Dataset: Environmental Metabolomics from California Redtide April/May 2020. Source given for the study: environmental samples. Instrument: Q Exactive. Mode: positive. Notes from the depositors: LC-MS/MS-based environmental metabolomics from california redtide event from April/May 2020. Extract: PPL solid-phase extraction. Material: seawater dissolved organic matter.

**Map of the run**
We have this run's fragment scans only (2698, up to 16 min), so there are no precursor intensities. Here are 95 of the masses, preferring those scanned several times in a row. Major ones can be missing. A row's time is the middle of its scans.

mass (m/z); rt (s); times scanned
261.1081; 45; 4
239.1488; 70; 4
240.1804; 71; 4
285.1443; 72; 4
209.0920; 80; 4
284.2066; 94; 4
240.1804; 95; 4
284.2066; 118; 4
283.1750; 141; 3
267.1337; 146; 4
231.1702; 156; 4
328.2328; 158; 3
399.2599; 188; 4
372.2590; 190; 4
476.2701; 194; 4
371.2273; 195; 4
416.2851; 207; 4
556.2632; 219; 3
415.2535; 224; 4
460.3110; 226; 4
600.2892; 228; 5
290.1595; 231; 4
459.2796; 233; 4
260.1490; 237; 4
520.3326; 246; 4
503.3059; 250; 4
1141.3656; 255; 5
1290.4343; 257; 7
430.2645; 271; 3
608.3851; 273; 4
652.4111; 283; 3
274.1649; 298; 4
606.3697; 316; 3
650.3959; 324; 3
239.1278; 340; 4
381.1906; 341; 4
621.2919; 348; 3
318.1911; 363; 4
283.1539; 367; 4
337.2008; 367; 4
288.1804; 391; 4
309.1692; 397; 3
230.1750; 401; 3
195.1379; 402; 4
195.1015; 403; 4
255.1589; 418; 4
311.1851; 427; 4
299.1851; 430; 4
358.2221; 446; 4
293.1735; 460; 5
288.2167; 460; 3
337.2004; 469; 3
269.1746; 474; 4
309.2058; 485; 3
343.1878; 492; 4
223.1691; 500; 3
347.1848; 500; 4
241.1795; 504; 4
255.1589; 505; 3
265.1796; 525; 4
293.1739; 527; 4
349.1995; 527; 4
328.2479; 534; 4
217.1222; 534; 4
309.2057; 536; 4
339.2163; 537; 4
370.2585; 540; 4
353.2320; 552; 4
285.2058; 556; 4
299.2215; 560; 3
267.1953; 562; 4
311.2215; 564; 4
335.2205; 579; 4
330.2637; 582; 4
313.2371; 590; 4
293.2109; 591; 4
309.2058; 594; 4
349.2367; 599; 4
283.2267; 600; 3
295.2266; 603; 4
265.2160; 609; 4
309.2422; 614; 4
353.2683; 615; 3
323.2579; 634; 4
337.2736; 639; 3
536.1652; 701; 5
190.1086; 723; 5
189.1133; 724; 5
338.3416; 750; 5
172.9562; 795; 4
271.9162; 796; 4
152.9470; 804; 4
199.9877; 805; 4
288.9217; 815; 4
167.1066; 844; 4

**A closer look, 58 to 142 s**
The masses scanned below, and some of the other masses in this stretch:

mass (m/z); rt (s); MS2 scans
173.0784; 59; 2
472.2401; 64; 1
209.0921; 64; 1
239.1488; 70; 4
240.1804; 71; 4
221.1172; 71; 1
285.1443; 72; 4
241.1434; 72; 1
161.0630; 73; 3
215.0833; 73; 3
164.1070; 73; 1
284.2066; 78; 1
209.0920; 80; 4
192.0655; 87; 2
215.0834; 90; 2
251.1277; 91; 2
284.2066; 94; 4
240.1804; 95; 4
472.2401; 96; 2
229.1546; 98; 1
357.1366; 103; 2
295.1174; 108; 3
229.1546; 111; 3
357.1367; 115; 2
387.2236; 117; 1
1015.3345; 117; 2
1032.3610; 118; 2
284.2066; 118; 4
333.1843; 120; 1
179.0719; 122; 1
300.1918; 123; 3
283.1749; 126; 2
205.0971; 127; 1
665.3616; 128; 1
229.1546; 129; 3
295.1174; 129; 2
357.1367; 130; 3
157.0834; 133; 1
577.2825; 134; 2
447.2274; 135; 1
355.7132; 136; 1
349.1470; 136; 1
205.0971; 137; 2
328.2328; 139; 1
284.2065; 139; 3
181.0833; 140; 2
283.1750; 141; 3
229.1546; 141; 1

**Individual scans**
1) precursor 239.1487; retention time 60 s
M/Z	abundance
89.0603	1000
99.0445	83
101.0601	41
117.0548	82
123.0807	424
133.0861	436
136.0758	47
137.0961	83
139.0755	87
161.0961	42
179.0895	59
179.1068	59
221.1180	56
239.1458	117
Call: Assigned product ions: 139.0755 C8H11O2+, 117.0548 C5H9O3+, 99.0445 C5H7O2+, 89.0603 C4H9O2+. [M+H]+ of C10H22O6; best candidate, uncertain: pentaethylene glycol, OCCOCCOCCOCCOCCO.
Structure candidates for C10H22O6 [M+H]+, most likely first: pentaethylene glycol, OCCOCCOCCOCCOCCO, p=0.60; other, p=0.40

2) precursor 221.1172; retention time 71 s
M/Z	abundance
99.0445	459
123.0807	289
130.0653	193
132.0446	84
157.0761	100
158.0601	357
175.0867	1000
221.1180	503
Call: Likely formula C13H16O3 ([M+H]+, ion C13H17O3+). Some main peaks are unassigned, so the spectrum may be mixed.

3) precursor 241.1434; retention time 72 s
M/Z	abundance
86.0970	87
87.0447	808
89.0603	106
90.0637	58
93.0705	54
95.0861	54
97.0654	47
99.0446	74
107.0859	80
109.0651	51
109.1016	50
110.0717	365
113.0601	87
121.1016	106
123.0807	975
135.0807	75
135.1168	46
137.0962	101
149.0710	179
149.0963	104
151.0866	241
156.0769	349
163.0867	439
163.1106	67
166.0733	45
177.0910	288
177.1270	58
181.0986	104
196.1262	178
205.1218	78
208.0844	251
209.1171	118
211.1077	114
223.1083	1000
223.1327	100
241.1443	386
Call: Mass differences fit H2O to 223.1327, CH4O to 209.1171. Likely formula C13H20O4 ([M+H]+, ion C13H21O4+).

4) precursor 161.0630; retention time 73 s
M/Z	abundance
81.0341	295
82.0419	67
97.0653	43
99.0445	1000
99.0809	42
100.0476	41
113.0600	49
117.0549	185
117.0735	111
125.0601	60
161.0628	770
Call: Mass differences fit CO2 to 117.0735. Candidate ion formulas, none certain: C7H13O2S+, score 0.86. Under C7H13O2S+: fragment formulas: 99.0445 C5H7O2+, 81.0341 C5H5O+.

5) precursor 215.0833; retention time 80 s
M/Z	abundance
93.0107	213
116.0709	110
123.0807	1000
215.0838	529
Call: By mass alone: 116.0709 C5H10NO2+.

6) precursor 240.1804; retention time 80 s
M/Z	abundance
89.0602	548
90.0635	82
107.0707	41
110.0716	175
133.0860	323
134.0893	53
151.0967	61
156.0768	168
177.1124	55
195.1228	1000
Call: Mass differences fit C2H7N to 195.1228. [M+NH4]+ of C10H22O5, probably 3,6,9,12-Tetraoxatetradecan-1-ol, CCOCCOCCOCCOCCO. Class: Organooxygen compounds.
Structure candidates for C10H22O5 [M+NH4]+, most likely first: 3,6,9,12-Tetraoxatetradecan-1-ol, CCOCCOCCOCCOCCO, p=0.71; other, p=0.29

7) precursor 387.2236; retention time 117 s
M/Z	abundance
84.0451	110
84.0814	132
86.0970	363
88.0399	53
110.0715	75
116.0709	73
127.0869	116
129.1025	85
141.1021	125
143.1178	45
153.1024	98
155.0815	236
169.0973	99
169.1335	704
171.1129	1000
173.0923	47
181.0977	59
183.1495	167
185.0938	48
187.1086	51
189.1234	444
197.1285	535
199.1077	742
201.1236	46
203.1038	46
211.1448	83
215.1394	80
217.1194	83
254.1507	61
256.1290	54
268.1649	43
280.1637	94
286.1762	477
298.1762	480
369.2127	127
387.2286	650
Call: Mass differences fit H2O to 369.2127. Candidate ion formulas, none certain: C17H31N4O6+, score 0.82. The first would be C17H30N4O6 as [M+H]+. Under C17H31N4O6+: fragments: 199.1077 C9H15N2O3+, 171.1129 C8H15N2O2+.

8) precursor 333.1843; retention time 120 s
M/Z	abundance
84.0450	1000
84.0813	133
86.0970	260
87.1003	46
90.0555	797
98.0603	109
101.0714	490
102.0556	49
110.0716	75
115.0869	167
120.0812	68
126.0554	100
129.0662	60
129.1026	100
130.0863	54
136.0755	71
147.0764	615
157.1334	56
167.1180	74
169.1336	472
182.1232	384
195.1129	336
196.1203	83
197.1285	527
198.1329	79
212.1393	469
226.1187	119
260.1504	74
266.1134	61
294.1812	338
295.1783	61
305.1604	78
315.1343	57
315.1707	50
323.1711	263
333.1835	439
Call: Candidate ion formulas, none certain: C15H29N2O4S+, score 0.66. The first would be C15H28N2O4S as [M+H]+. Under C15H29N2O4S+: fragment formulas: 197.1285 C10H17N2O2+, 147.0764 C5H11N2O3+, 90.0555 C3H8NO2+, 84.0450 C4H6NO+.

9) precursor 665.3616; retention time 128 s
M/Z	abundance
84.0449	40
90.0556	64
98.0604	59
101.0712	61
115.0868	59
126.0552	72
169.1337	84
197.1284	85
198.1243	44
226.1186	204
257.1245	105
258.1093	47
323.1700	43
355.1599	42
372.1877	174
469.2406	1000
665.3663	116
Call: By mass alone: 169.1337 C9H17N2O+, 126.0552 C6H8NO2+, 115.0868 C5H11N2O+, 101.0712 C4H9N2O+, 98.0604 C5H8NO+.

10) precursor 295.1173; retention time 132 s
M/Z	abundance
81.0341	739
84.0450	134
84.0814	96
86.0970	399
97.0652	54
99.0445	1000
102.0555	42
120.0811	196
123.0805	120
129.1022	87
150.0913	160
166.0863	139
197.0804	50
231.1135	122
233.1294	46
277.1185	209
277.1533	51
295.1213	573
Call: By mass alone: 150.0913 C9H12NO+, 120.0811 C8H10N+, 99.0445 C5H7O2+, 86.0970 C5H12N+, 84.0450 C4H6NO+. Possible markers: 120.0811 (phenylalanine immonium), 86.0970 (leucine or isoleucine immonium).

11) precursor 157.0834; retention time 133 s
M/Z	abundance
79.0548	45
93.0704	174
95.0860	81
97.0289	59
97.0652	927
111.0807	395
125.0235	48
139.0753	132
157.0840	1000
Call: By mass alone: 97.0289 C5H5O2+.

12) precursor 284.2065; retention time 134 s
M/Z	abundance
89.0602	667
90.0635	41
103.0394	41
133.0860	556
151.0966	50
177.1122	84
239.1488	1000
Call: Mass differences fit C2H7N to 239.1488. [M+NH4]+ of C12H26O6; best candidate, uncertain: 3,6,9,12,15-Pentaoxaheptadecan-1-ol, CCOCCOCCOCCOCCOCCO. Class: Organooxygen compounds.
Structure candidates for C12H26O6 [M+NH4]+, most likely first: 3,6,9,12,15-Pentaoxaheptadecan-1-ol, CCOCCOCCOCCOCCOCCO, p=0.55; other, p=0.45

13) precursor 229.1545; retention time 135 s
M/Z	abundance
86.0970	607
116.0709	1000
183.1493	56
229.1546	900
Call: Fragment formulas: 116.0709 C5H10NO2+, 86.0970 C5H12N+. Tentatively H-Ile-Pro-OH, CCC(C)C(N)C(=O)N1CCCC1C(=O)O or a related isomer (C11H20N2O3, [M+H]+). Class: Carboxylic acids and derivatives.
Structure candidates for C11H20N2O3 [M+H]+, most likely first: H-Ile-Pro-OH, CCC(C)C(N)C(=O)N1CCCC1C(=O)O, p=0.18; Leucylproline, CC(C)CC(N)C(=O)N1CCCC1C(=O)O, p=0.14; other, p=0.68

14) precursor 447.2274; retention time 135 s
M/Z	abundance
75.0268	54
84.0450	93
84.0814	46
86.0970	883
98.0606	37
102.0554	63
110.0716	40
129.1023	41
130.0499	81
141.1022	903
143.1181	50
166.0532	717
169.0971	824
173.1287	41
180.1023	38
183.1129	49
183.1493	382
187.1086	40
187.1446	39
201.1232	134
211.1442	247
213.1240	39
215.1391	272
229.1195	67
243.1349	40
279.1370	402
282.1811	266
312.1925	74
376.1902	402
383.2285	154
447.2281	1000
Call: Best ion formula, uncertain: C19H35N4O6S+.
Structure candidates for C19H34N4O6S [M+H]+, most likely first: CC(C)CC(NC(=O)C(C)NC(=O)C1CCCN1)C(=O)NC(CCS(C)=O)C(=O)O (in silico), p=0.11; other, p=0.89

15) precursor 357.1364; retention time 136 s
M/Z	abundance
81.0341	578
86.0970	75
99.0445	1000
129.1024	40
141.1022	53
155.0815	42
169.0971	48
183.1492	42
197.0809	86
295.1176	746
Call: By mass alone: 141.1022 C7H13N2O+, 99.0445 C5H7O2+, 86.0970 C5H12N+.

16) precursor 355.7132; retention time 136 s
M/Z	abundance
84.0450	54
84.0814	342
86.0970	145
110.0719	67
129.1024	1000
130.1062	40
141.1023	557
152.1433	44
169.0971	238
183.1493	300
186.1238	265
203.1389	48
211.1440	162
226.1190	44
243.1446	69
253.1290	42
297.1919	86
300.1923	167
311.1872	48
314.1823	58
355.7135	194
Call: By mass alone: 141.1023 C7H13N2O+, 129.1024 C6H13N2O+, 110.0719 C5H8N3+, 86.0970 C5H12N+, 84.0450 C4H6NO+.

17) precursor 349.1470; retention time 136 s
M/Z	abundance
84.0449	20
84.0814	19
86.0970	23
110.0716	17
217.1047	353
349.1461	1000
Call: Mass differences fit C5H8O4 to 217.1047. By mass alone: 86.0970 C5H12N+, 84.0814 C5H10N+, 84.0449 C4H6NO+.

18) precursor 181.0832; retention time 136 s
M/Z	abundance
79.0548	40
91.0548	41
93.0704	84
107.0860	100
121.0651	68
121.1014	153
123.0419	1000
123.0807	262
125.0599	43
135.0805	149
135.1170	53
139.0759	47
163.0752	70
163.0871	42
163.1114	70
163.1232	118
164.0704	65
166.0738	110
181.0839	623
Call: Best ion formula, uncertain: C8H14NaO3+. This spectrum alone may not be enough to confirm it.

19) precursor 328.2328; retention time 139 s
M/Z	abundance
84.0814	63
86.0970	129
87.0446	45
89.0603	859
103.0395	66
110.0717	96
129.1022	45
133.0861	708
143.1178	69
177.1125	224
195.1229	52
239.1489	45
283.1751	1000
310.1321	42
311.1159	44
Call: Mass differences fit C2H7N to 283.1751. Peaks explained: 283.1751 C12H27O7+, 89.0603 C4H9O2+. [M+NH4]+ of C14H30O7; best candidate, uncertain: CCOCCOCCOCCOCCOCCOCCO. Class: Organooxygen compounds.
Structure candidates for C14H30O7 [M+NH4]+, most likely first: CCOCCOCCOCCOCCOCCOCCO, p=0.60; other, p=0.40

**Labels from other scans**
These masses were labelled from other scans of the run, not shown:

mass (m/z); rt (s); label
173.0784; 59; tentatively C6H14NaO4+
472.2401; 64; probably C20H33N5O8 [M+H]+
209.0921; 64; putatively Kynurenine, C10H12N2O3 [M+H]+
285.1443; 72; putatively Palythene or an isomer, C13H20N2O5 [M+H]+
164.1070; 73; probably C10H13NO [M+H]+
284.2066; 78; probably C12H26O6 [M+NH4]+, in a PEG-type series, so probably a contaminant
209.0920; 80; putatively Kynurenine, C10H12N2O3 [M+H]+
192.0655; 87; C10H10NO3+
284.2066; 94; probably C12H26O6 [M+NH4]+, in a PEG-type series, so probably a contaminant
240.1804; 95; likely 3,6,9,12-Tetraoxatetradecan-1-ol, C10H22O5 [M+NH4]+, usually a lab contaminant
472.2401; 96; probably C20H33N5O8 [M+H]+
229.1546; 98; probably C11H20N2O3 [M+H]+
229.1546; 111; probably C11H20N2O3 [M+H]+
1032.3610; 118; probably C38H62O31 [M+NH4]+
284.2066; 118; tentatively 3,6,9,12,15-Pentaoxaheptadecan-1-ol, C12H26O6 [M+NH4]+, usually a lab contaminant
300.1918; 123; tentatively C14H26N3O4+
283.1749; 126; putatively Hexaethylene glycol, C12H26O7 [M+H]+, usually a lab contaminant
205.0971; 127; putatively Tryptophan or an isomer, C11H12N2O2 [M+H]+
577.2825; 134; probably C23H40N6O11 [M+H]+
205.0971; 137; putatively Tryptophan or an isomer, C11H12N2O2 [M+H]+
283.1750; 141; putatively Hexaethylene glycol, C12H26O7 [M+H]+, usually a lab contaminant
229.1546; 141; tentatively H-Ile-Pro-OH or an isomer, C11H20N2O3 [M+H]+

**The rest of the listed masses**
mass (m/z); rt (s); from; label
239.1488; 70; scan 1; tentatively pentaethylene glycol, C10H22O6 [M+H]+, usually a lab contaminant
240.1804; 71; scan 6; likely 3,6,9,12-Tetraoxatetradecan-1-ol, C10H22O5 [M+NH4]+, usually a lab contaminant
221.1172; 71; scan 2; probably C13H16O3 [M+H]+ (the spectrum may be mixed)
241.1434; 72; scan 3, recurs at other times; probably C13H20O4 [M+H]+ (perhaps background, or a peak's tail)
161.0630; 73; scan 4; unknown
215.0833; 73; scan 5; unknown
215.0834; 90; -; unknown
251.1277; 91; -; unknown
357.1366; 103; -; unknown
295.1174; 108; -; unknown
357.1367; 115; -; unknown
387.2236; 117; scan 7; unknown
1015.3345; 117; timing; probably [M+H]+ of the molecule that gives 1032.3610 (C38H62O31)
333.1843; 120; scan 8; unknown
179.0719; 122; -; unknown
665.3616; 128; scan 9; unknown
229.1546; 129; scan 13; tentatively H-Ile-Pro-OH or an isomer, C11H20N2O3 [M+H]+
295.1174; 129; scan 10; unknown
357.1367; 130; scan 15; unknown
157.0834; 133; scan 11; unknown
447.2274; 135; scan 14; tentatively C19H35N4O6S+
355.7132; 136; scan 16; unknown
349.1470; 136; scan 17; unknown
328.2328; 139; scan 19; tentatively CCOCCOCCOCCOCCOCCOCCO, C14H30O7 [M+NH4]+, usually a lab contaminant
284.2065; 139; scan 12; tentatively 3,6,9,12,15-Pentaoxaheptadecan-1-ol, C12H26O6 [M+NH4]+, usually a lab contaminant
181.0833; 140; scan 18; tentatively C8H14NaO3+

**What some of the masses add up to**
- At 118 s, 2 masses probably come from one molecule, C38H62O31: 1032.3610 [M+NH4]+ and 1015.3345 [M+H]+.